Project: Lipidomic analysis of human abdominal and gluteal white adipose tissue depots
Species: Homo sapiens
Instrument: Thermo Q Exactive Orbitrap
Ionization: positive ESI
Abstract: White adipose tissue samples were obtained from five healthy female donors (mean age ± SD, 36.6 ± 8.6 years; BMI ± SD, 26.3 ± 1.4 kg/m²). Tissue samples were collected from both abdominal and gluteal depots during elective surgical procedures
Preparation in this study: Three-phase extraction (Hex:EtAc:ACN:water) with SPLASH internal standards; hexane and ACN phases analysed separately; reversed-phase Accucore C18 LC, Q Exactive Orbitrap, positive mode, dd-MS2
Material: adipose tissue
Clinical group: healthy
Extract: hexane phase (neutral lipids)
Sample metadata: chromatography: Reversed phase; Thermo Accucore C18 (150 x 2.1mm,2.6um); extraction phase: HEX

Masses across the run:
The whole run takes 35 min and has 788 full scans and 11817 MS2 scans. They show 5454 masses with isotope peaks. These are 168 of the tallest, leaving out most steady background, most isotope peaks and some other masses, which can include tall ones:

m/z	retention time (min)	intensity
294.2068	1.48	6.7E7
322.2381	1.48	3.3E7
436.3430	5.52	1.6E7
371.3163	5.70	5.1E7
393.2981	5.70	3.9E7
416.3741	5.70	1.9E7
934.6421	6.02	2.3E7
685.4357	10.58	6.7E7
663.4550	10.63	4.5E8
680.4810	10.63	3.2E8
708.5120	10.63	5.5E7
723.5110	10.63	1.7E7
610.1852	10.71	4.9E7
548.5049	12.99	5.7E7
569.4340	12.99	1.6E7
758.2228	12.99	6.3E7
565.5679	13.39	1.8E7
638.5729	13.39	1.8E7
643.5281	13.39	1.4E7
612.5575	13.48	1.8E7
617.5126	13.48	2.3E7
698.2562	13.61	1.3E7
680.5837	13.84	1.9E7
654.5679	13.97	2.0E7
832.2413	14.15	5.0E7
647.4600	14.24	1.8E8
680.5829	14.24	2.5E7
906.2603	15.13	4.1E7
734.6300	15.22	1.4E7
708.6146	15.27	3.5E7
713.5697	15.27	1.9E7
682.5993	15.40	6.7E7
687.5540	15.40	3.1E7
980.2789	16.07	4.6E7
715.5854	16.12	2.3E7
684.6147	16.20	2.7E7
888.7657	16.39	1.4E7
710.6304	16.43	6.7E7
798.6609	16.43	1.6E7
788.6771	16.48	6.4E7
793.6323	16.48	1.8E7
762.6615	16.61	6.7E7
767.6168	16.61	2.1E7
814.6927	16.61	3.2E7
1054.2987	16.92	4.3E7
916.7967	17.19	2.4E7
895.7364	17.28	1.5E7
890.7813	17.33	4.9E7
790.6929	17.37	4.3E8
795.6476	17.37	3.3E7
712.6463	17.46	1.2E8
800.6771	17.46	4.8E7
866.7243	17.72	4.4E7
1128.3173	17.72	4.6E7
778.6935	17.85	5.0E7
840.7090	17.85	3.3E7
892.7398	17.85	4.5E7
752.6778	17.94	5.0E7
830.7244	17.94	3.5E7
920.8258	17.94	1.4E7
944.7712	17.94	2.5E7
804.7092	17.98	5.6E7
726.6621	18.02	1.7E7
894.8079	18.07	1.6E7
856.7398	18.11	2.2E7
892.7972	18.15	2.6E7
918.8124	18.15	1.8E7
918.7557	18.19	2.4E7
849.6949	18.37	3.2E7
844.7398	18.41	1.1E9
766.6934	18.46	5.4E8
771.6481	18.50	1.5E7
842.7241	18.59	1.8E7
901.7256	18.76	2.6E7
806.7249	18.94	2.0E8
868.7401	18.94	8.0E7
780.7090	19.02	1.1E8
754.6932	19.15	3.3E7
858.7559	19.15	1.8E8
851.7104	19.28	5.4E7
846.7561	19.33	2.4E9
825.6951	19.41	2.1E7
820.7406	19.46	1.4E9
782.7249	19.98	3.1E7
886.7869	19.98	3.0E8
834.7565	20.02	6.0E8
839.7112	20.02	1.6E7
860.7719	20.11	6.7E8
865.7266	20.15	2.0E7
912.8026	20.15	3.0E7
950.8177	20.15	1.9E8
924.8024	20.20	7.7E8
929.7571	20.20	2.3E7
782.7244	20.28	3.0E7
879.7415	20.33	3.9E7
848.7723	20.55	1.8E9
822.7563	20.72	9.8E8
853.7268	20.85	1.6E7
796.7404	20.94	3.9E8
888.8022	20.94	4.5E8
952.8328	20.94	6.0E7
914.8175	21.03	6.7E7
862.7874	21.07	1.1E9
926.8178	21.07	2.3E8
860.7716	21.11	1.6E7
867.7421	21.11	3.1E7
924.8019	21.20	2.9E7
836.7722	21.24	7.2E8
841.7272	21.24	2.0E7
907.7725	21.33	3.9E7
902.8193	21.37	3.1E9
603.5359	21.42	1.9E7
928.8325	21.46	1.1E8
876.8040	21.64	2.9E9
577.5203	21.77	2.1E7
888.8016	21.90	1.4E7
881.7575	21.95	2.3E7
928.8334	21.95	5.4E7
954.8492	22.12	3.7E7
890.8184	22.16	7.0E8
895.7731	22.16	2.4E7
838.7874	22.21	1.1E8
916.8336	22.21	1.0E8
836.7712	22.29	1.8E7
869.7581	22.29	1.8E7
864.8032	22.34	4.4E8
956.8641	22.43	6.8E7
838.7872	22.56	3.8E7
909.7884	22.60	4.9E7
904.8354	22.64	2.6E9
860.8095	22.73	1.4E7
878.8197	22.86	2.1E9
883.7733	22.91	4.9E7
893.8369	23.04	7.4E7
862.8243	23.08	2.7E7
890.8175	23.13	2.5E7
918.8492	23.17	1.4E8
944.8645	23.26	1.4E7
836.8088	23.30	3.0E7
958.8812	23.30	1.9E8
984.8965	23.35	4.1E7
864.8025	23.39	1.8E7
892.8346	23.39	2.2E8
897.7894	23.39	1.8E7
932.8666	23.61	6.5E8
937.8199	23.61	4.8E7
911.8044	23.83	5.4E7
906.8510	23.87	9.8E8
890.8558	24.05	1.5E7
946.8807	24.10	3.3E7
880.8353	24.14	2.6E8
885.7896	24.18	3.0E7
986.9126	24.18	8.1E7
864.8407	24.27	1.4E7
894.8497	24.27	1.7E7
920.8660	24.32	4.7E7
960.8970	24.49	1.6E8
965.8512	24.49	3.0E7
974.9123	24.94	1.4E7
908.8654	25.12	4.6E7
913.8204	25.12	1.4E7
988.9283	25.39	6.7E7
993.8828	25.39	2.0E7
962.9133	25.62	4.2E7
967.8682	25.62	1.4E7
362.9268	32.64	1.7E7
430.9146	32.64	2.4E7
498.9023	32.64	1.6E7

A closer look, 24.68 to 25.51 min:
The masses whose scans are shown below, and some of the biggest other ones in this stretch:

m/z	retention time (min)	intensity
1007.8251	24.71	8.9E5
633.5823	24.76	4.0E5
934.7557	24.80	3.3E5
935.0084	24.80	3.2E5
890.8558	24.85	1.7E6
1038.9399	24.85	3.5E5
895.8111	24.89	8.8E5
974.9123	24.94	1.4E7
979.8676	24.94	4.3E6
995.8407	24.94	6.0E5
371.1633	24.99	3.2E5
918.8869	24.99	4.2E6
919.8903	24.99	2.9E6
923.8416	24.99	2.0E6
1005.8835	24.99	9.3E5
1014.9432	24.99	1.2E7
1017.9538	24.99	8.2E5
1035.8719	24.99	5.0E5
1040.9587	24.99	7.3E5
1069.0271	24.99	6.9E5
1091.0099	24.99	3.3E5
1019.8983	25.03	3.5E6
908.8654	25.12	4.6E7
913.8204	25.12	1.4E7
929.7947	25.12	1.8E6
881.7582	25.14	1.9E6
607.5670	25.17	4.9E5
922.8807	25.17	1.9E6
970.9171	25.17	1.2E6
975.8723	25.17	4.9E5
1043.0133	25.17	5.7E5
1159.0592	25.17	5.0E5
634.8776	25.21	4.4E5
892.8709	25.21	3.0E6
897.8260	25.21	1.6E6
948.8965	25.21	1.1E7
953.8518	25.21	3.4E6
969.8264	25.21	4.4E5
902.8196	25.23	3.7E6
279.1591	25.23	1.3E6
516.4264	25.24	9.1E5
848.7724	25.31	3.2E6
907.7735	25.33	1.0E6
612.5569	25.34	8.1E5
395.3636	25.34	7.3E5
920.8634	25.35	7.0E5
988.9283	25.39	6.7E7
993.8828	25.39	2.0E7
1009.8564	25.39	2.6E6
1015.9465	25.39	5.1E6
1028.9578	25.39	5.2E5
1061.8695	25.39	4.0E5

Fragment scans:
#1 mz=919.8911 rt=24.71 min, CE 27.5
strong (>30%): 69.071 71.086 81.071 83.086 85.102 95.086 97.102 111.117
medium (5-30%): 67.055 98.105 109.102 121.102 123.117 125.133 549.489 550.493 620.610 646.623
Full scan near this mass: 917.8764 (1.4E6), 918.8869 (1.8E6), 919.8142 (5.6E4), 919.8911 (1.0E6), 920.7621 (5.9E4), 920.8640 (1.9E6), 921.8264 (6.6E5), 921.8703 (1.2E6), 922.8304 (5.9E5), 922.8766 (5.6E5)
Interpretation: Low-mass fragments fit 125.133 C9H17+, 111.117 C8H15+, 109.102 C8H13+, 97.102 C7H13+, 95.086 C7H11+, 85.102 C6H13+, 83.086 C6H11+, 81.071 C6H9+, 71.086 C5H11+, 69.071 C5H9+, 67.055 C5H7+.

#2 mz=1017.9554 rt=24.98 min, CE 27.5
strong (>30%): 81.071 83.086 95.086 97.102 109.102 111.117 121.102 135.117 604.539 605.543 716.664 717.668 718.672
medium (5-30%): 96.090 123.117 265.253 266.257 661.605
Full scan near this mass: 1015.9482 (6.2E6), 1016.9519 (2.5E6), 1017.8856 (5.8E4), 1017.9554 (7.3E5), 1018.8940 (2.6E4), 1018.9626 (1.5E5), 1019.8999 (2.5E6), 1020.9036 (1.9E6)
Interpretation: The ion is C64H125N2O6+. Another ion of the same compound would help confirm this. Estimated probability 0.98.
Peak assignments:
81.071: C6H9+
83.086: C6H11+
95.086: C7H11+
97.102: C7H13+
109.102: C8H13+
111.117: C8H15+
265.253: C18H33O+
605.543: C38H71NO4+•
661.605: C42H79NO4+•
717.668: C46H87NO4+•
718.672: C46H88NO4+

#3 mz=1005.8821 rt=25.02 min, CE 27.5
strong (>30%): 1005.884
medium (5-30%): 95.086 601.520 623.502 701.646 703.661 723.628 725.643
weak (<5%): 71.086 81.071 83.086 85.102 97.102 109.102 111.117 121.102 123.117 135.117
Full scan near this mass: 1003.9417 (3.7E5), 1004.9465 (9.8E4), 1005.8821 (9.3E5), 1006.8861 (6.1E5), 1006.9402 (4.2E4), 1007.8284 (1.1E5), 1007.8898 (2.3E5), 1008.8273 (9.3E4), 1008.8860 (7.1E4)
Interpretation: Tentative composition C64H118NaO6+.
Peak assignments:
71.086: C5H11+
81.071: C6H9+
83.086: C6H11+
85.102: C6H13+
95.086: C7H11+
97.102: C7H13+
109.102: C8H13+
111.117: C8H15+
623.502: C39H68NaO4+
723.628: C46H84NaO4+
725.643: C46H86NaO4+
1005.884: C64H118NaO6+ precursor

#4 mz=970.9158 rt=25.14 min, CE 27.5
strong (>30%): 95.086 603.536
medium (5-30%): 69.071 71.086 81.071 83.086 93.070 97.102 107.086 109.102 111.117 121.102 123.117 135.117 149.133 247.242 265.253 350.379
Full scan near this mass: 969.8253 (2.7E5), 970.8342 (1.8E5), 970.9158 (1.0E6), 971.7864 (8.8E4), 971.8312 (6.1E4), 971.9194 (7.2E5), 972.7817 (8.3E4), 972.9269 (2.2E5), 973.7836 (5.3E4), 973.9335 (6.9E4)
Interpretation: The ion is C63H120NO5+. Another ion of the same compound would help confirm this. Estimated probability 0.91.
Peak assignments:
69.071: C5H9+
71.086: C5H11+
81.071: C6H9+
83.086: C6H11+
93.070: C7H9+
95.086: C7H11+
97.102: C7H13+
107.086: C8H11+
109.102: C8H13+
111.117: C8H15+
247.242: C18H31+
265.253: C18H33O+
350.379: C24H48N+
603.536: C39H71O4+

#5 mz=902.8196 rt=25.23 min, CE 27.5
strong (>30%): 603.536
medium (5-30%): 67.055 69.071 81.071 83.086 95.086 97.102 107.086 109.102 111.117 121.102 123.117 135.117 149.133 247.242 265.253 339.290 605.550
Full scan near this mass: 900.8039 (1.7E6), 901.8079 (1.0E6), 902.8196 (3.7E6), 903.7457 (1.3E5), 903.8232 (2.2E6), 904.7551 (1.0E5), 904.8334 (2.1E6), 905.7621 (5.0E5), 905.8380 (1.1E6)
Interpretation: [M+NH4]+ of TG 54:3, C57H104O6 (rule-based lipid annotation).
Peak assignments:
67.055: C5H7+
69.071: C5H9+
81.071: C6H9+
83.086: C6H11+
95.086: C7H11+
97.102: C7H13+
107.086: C8H11+
109.102: C8H13+
111.117: C8H15+
247.242: C18H31+
265.253: C18H33O+
339.290: C21H39O3+
603.536: C39H71O4+

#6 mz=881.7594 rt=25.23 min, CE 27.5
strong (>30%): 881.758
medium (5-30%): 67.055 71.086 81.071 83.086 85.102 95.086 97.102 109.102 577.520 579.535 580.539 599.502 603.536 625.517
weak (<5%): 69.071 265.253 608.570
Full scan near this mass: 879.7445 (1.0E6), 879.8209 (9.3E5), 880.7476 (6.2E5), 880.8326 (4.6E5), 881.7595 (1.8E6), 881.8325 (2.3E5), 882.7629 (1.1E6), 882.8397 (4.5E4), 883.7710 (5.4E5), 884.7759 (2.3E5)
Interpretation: Tentative composition C55H102NaO6+.
Peak assignments:
67.055: C5H7+
69.071: C5H9+
71.086: C5H11+
81.071: C6H9+
83.086: C6H11+
85.102: C6H13+
95.086: C7H11+
97.102: C7H13+
109.102: C8H13+
265.253: C18H33O+
579.535: C35H72NaO4+
599.502: C37H68NaO4+
625.517: C39H70NaO4+
881.758: C55H102NaO6+ precursor

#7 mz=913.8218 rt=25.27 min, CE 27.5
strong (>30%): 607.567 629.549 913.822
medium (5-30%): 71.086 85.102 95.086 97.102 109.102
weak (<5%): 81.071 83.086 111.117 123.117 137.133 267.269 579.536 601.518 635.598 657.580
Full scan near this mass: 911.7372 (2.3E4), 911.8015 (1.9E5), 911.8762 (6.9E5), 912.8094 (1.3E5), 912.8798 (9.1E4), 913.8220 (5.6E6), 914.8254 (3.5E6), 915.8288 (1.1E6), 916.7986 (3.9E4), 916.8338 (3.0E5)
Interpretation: Tentative composition C57H110NaO6+.
Peak assignments:
71.086: C5H11+
81.071: C6H9+
83.086: C6H11+
85.102: C6H13+
95.086: C7H11+
97.102: C7H13+
109.102: C8H13+
111.117: C8H15+
137.133: C10H17+
267.269: C18H35O+
601.518: C37H70NaO4+
629.549: C39H74NaO4+
657.580: C41H78NaO4+
913.822: C57H110NaO6+ precursor

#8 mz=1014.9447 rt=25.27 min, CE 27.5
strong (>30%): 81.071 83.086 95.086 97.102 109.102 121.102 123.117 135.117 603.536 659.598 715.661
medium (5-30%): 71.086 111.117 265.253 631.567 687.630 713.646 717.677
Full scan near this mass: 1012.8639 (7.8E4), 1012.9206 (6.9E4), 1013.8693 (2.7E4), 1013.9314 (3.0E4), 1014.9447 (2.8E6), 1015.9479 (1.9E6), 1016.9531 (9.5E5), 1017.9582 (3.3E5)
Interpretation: triacylglycerol; TG 62:3; C65H120O6; [M+NH4]+. Only the total of carbons and double bonds is known.
Peak assignments:
71.086: C5H11+
81.071: C6H9+
83.086: C6H11+
95.086: C7H11+
97.102: C7H13+
109.102: C8H13+
111.117: C8H15+
265.253: C18H33O+
603.536: C39H71O4+
631.567: C41H75O4+
659.598: C43H79O4+
687.630: C45H83O4+
713.646: C47H85O4+
715.661: C47H87O4+
717.677: C47H89O4+

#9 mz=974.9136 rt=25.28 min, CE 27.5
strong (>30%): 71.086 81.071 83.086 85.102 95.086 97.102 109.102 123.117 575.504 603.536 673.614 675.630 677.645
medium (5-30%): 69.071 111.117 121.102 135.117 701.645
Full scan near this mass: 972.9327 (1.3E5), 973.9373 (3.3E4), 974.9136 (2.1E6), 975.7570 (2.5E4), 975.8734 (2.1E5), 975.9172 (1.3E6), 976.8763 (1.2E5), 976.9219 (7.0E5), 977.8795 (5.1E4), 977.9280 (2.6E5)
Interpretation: Lipid: TG 59:2 (C62H116O6, [M+NH4]+).
Peak assignments:
69.071: C5H9+
71.086: C5H11+
81.071: C6H9+
83.086: C6H11+
85.102: C6H13+
95.086: C7H11+
97.102: C7H13+
109.102: C8H13+
111.117: C8H15+
575.504: C37H67O4+
603.536: C39H71O4+
673.614: C44H81O4+
675.630: C44H83O4+
677.645: C44H85O4+
701.645: C46H85O4+

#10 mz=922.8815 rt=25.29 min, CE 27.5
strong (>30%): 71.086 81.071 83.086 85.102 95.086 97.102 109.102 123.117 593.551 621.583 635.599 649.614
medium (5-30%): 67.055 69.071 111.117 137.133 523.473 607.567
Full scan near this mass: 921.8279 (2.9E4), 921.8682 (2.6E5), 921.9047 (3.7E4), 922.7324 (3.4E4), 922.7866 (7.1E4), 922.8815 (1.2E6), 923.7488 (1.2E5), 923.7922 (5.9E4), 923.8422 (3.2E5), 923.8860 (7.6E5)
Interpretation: triacylglycerol; TG 55:0; C58H112O6; [M+NH4]+.
Peak assignments:
67.055: C5H7+
69.071: C5H9+
71.086: C5H11+
81.071: C6H9+
83.086: C6H11+
85.102: C6H13+
95.086: C7H11+
97.102: C7H13+
109.102: C8H13+
111.117: C8H15+
137.133: C10H17+
523.473: C33H63O4+
593.551: C38H73O4+
607.567: C39H75O4+
621.583: C40H77O4+
635.599: C41H79O4+
649.614: C42H81O4+

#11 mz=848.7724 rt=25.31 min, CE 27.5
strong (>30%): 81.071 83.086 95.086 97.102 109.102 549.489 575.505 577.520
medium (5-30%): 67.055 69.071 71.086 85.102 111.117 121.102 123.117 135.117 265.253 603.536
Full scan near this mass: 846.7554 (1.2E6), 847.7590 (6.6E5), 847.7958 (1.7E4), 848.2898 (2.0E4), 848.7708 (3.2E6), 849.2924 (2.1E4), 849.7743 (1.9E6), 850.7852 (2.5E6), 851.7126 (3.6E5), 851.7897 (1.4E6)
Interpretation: Lipid: TG 50:2 (C53H98O6, [M+NH4]+).
Peak assignments:
67.055: C5H7+
69.071: C5H9+
71.086: C5H11+
81.071: C6H9+
83.086: C6H11+
85.102: C6H13+
95.086: C7H11+
97.102: C7H13+
109.102: C8H13+
111.117: C8H15+
265.253: C18H33O+
549.489: C35H65O4+
575.505: C37H67O4+
577.520: C37H69O4+
603.536: C39H71O4+

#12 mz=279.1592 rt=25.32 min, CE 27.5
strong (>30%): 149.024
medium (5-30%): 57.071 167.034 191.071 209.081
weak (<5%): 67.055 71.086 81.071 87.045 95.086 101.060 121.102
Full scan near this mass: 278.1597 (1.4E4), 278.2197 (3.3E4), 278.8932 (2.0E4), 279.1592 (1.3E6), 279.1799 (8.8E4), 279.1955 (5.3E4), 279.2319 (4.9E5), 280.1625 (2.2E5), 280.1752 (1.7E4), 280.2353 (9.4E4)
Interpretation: Ion C16H23O4+, likely [M+H]+ of C16H22O4; structure open. Estimated probability 0.97. Likely class: Benzene and substituted derivatives.
Candidates for C16H22O4 [M+H]+, with the chance of each:
2-O-pentan-2-yl 1-O-propyl benzene-1,2-dicarboxylate, CCCOC(=O)c1ccccc1C(=O)OC(C)CCC (0.06)
Dibutyl phthalate, CCCCOC(=O)c1ccccc1C(=O)OCCCC (0.04)
Diisobutyl phthalate, CC(C)COC(=O)c1ccccc1C(=O)OCC(C)C (0.03)
other (0.87)
Peak assignments:
57.071: C4H9+
81.071: C6H9+
95.086: C7H11+
149.024: C8H5O3+
167.034: C8H7O4+
191.071: C11H11O3+ (C5H12O lost)
209.081: C11H13O4+ (C5H10 lost)

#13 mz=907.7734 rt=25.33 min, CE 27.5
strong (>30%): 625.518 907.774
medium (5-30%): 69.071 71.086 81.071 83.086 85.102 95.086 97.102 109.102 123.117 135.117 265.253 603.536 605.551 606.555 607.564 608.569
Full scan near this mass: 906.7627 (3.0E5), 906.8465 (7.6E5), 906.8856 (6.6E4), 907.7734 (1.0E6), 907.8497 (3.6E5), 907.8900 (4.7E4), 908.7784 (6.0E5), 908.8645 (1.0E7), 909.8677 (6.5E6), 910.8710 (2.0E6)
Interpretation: Tentative composition C57H104NaO6+.
Peak assignments:
69.071: C5H9+
71.086: C5H11+
81.071: C6H9+
83.086: C6H11+
85.102: C6H13+
95.086: C7H11+
97.102: C7H13+
109.102: C8H13+
265.253: C18H33O+
607.564: C37H76NaO4+
625.518: C39H70NaO4+
907.774: C57H104NaO6+ precursor

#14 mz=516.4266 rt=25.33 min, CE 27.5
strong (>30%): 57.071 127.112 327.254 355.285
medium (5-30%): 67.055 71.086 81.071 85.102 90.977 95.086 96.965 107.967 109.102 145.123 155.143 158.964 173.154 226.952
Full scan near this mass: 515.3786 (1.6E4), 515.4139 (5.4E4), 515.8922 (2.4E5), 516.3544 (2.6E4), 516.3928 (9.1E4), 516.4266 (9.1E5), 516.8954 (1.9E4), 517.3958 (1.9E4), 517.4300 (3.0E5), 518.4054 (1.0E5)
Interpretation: Ion C29H58NO6+, likely [M+NH4]+ of C29H54O6; structure open. Estimated probability 0.98. Likely class: Glycerolipids.
Peak assignments:
57.071: C4H9+
67.055: C5H7+
71.086: C5H11+
81.071: C6H9+
85.102: C6H13+
95.086: C7H11+
109.102: C8H13+
127.112: C8H15O+
145.123: C8H17O2+
155.143: C10H19O+
173.154: C10H21O2+
327.254: C19H35O4+
355.285: C21H39O4+

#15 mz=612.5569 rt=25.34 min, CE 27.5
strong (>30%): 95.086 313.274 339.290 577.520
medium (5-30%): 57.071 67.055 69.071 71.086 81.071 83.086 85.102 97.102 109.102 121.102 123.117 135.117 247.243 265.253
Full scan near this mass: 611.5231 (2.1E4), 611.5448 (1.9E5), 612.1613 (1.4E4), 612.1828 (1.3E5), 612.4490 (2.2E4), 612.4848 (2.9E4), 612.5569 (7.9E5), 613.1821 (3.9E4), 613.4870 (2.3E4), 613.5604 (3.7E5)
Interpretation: Fragments are those of a diacylglycerol. Mass fits DG 16:0_18:1, C37H70O5, as [M+NH4]+.
Peak assignments:
57.071: C4H9+
67.055: C5H7+
69.071: C5H9+
71.086: C5H11+
81.071: C6H9+
83.086: C6H11+
85.102: C6H13+
95.086: C7H11+
97.102: C7H13+
109.102: C8H13+
247.243: C18H31+
265.253: C18H33O+
313.274: C19H37O3+
339.290: C21H39O3+
577.520: C37H69O4+ (H2O + NH3 lost)

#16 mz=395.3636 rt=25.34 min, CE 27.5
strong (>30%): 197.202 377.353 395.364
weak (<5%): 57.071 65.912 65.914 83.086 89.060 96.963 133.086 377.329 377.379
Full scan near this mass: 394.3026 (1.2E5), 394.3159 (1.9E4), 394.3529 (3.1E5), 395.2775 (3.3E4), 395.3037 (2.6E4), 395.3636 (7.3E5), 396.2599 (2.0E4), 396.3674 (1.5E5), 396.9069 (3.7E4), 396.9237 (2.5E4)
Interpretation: Tentative composition C24H47N2O2+. Estimated probability 0.78.
Peak assignments:
197.202: C12H25N2+
377.353: C24H45N2O+ (H2O lost)
395.364: C24H47N2O2+ precursor

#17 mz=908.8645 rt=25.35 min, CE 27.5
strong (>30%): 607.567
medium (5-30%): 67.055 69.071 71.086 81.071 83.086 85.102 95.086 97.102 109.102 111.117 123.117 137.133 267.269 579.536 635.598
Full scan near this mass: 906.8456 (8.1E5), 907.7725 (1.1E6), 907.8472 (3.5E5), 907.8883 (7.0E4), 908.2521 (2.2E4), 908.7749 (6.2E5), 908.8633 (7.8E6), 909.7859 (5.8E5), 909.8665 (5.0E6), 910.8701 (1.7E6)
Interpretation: Comes out with scan 7, and together they fit one molecule, C57H110O6, as [M+Na]+ there and [M+NH4]+ here. Lipid: TG 54:0 (C57H110O6, [M+NH4]+). Sum composition; the individual chains are not resolved.
Peak assignments:
67.055: C5H7+
69.071: C5H9+
71.086: C5H11+
81.071: C6H9+
83.086: C6H11+
85.102: C6H13+
95.086: C7H11+
97.102: C7H13+
109.102: C8H13+
111.117: C8H15+
137.133: C10H17+
267.269: C18H35O+
579.536: C37H71O4+
607.567: C39H75O4+
635.598: C41H79O4+

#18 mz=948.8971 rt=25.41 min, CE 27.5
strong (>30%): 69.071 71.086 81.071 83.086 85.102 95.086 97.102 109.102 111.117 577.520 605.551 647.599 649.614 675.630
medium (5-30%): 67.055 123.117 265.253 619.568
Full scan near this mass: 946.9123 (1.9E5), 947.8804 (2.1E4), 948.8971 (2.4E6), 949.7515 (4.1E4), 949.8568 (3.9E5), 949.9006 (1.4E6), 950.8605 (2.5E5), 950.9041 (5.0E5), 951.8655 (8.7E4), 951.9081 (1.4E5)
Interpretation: triacylglycerol; TG 57:1; C60H114O6; [M+NH4]+.
Peak assignments:
67.055: C5H7+
69.071: C5H9+
71.086: C5H11+
81.071: C6H9+
83.086: C6H11+
85.102: C6H13+
95.086: C7H11+
97.102: C7H13+
109.102: C8H13+
111.117: C8H15+
265.253: C18H33O+
577.520: C37H69O4+
605.551: C39H73O4+
619.568: C40H75O4+
647.599: C42H79O4+
649.614: C42H81O4+
675.630: C44H83O4+

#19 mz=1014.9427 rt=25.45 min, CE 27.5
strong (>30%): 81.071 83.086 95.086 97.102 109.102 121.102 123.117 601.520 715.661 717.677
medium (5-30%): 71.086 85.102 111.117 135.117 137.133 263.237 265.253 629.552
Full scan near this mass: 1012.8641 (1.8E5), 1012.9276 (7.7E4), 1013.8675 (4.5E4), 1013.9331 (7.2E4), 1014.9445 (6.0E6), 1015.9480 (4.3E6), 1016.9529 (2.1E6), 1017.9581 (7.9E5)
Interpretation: triacylglycerol; TG 62:3; C65H120O6; [M+NH4]+.
Peak assignments:
71.086: C5H11+
81.071: C6H9+
83.086: C6H11+
85.102: C6H13+
95.086: C7H11+
97.102: C7H13+
109.102: C8H13+
111.117: C8H15+
137.133: C10H17+
263.237: C18H31O+
265.253: C18H33O+
601.520: C39H69O4+
629.552: C41H73O4+
715.661: C47H87O4+
717.677: C47H89O4+

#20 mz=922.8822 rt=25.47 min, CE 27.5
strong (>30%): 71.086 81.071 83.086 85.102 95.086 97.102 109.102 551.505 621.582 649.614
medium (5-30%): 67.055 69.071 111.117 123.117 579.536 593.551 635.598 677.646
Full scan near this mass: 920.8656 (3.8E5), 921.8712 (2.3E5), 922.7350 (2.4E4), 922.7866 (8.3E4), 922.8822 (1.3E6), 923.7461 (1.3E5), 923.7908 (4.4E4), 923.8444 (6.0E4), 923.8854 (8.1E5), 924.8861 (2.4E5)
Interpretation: triacylglycerol; TG 55:0; C58H112O6; [M+NH4]+.
Peak assignments:
67.055: C5H7+
69.071: C5H9+
71.086: C5H11+
81.071: C6H9+
83.086: C6H11+
85.102: C6H13+
95.086: C7H11+
97.102: C7H13+
109.102: C8H13+
111.117: C8H15+
551.505: C35H67O4+
579.536: C37H71O4+
621.582: C40H77O4+
635.598: C41H79O4+
649.614: C42H81O4+
677.646: C44H85O4+

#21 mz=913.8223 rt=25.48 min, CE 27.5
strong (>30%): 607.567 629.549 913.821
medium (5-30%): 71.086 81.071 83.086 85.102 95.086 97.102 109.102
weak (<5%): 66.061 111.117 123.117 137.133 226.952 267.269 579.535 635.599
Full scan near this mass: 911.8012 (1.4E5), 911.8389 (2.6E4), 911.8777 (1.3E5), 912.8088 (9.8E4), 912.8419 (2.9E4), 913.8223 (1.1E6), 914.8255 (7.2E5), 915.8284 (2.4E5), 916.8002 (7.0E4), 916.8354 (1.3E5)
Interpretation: Comes out with scan 17, and together they fit one molecule, C57H110O6, as [M+NH4]+ there and [M+Na]+ here. That would make the ion C57H110NaO6+.
Peak assignments:
71.086: C5H11+
81.071: C6H9+
83.086: C6H11+
85.102: C6H13+
95.086: C7H11+
97.102: C7H13+
109.102: C8H13+
111.117: C8H15+
137.133: C10H17+
267.269: C18H35O+
579.535: C35H72NaO4+
629.549: C39H74NaO4+
913.821: C57H110NaO6+ precursor

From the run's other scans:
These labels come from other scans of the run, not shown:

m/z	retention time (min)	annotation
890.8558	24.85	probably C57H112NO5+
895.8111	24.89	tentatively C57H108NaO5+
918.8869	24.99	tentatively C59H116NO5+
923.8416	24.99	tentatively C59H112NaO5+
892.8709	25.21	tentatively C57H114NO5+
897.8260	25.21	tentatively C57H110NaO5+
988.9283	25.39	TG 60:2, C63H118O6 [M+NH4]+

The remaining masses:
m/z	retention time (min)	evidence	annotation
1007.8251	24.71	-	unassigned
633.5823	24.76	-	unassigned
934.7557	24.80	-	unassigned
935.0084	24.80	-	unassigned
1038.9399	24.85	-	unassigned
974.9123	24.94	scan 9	TG 59:2, C62H116O6 [M+NH4]+
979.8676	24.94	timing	probably [M+Na]+ of the molecule that gives 974.9123 (TG 59:2)
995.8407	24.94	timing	probably [M+K]+ of the molecule that gives 974.9123 (TG 59:2)
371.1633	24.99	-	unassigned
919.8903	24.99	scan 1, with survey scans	probably an isotope peak of 918.8869
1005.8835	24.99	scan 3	tentatively C64H118NaO6+
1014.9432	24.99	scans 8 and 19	TG 62:3, C65H120O6 [M+NH4]+
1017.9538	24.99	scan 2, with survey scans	probably an isotope peak of 1014.9432, and not the ion that its scan alone suggests
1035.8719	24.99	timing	probably [M+K]+ of the molecule that gives 1014.9432 (TG 62:3)
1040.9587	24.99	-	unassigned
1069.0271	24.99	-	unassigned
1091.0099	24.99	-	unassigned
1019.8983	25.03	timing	probably [M+Na]+ of the molecule that gives 1014.9432 (TG 62:3)
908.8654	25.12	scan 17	TG 54:0, C57H110O6 [M+NH4]+
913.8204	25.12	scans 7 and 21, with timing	probably [M+Na]+ of the molecule that gives 908.8654 (TG 54:0)
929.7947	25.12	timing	probably [M+K]+ of the molecule that gives 908.8654 (TG 54:0)
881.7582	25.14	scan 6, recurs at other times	tentatively C55H102NaO6+ (perhaps background, or a peak's tail)
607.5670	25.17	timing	probably an in-source fragment of the molecule that gives 908.8654 (TG 54:0)
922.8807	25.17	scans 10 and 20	TG 55:0, C58H112O6 [M+NH4]+
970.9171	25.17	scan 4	probably C63H120NO5+
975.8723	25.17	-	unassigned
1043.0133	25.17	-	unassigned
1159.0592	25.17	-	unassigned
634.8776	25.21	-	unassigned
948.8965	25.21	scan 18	TG 57:1, C60H114O6 [M+NH4]+
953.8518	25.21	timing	probably [M+Na]+ of the molecule that gives 948.8965 (TG 57:1)
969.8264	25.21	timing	probably [M+K]+ of the molecule that gives 948.8965 (TG 57:1)
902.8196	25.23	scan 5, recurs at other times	TG 54:3, C57H104O6 [M+NH4]+ (perhaps background, or a peak's tail)
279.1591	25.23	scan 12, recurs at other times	probably C16H22O4 [M+H]+ (perhaps background, or a peak's tail)
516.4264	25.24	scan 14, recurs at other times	probably C29H54O6 [M+NH4]+ (perhaps background, or a peak's tail)
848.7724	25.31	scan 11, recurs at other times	TG 50:2, C53H98O6 [M+NH4]+ (perhaps background, or a peak's tail)
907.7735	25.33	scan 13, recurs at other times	tentatively C57H104NaO6+ (perhaps background, or a peak's tail)
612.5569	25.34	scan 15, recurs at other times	DG 16:0_18:1, C37H70O5 [M+NH4]+ (perhaps background, or a peak's tail)
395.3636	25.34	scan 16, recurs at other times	tentatively C24H47N2O2+ (perhaps background, or a peak's tail)
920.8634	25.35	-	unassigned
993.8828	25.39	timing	probably [M+Na]+ of the molecule that gives 988.9283 (TG 60:2)
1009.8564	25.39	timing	probably [M+K]+ of the molecule that gives 988.9283 (TG 60:2)
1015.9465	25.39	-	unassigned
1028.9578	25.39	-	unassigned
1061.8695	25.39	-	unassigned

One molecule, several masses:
- At 24.94 min, 3 masses probably come from one molecule, TG 59:2 (C62H116O6): 974.9123 [M+NH4]+, 979.8676 [M+Na]+ and 995.8407 [M+K]+.
- At 24.99 min, 3 masses probably come from one molecule, TG 62:3 (C65H120O6): 1014.9432 [M+NH4]+, 1019.8983 [M+Na]+ and 1035.8719 [M+K]+.
- At 25.12 min, 4 masses probably come from one molecule, TG 54:0 (C57H110O6): 908.8654 [M+NH4]+, 913.8204 [M+Na]+, 929.7947 [M+K]+ and 607.5670 fragment.
- At 25.21 min, 3 masses probably come from one molecule, TG 57:1 (C60H114O6): 948.8965 [M+NH4]+, 953.8518 [M+Na]+ and 969.8264 [M+K]+.
- At 25.39 min, 3 masses probably come from one molecule, TG 60:2 (C63H118O6): 988.9283 [M+NH4]+, 993.8828 [M+Na]+ and 1009.8564 [M+K]+.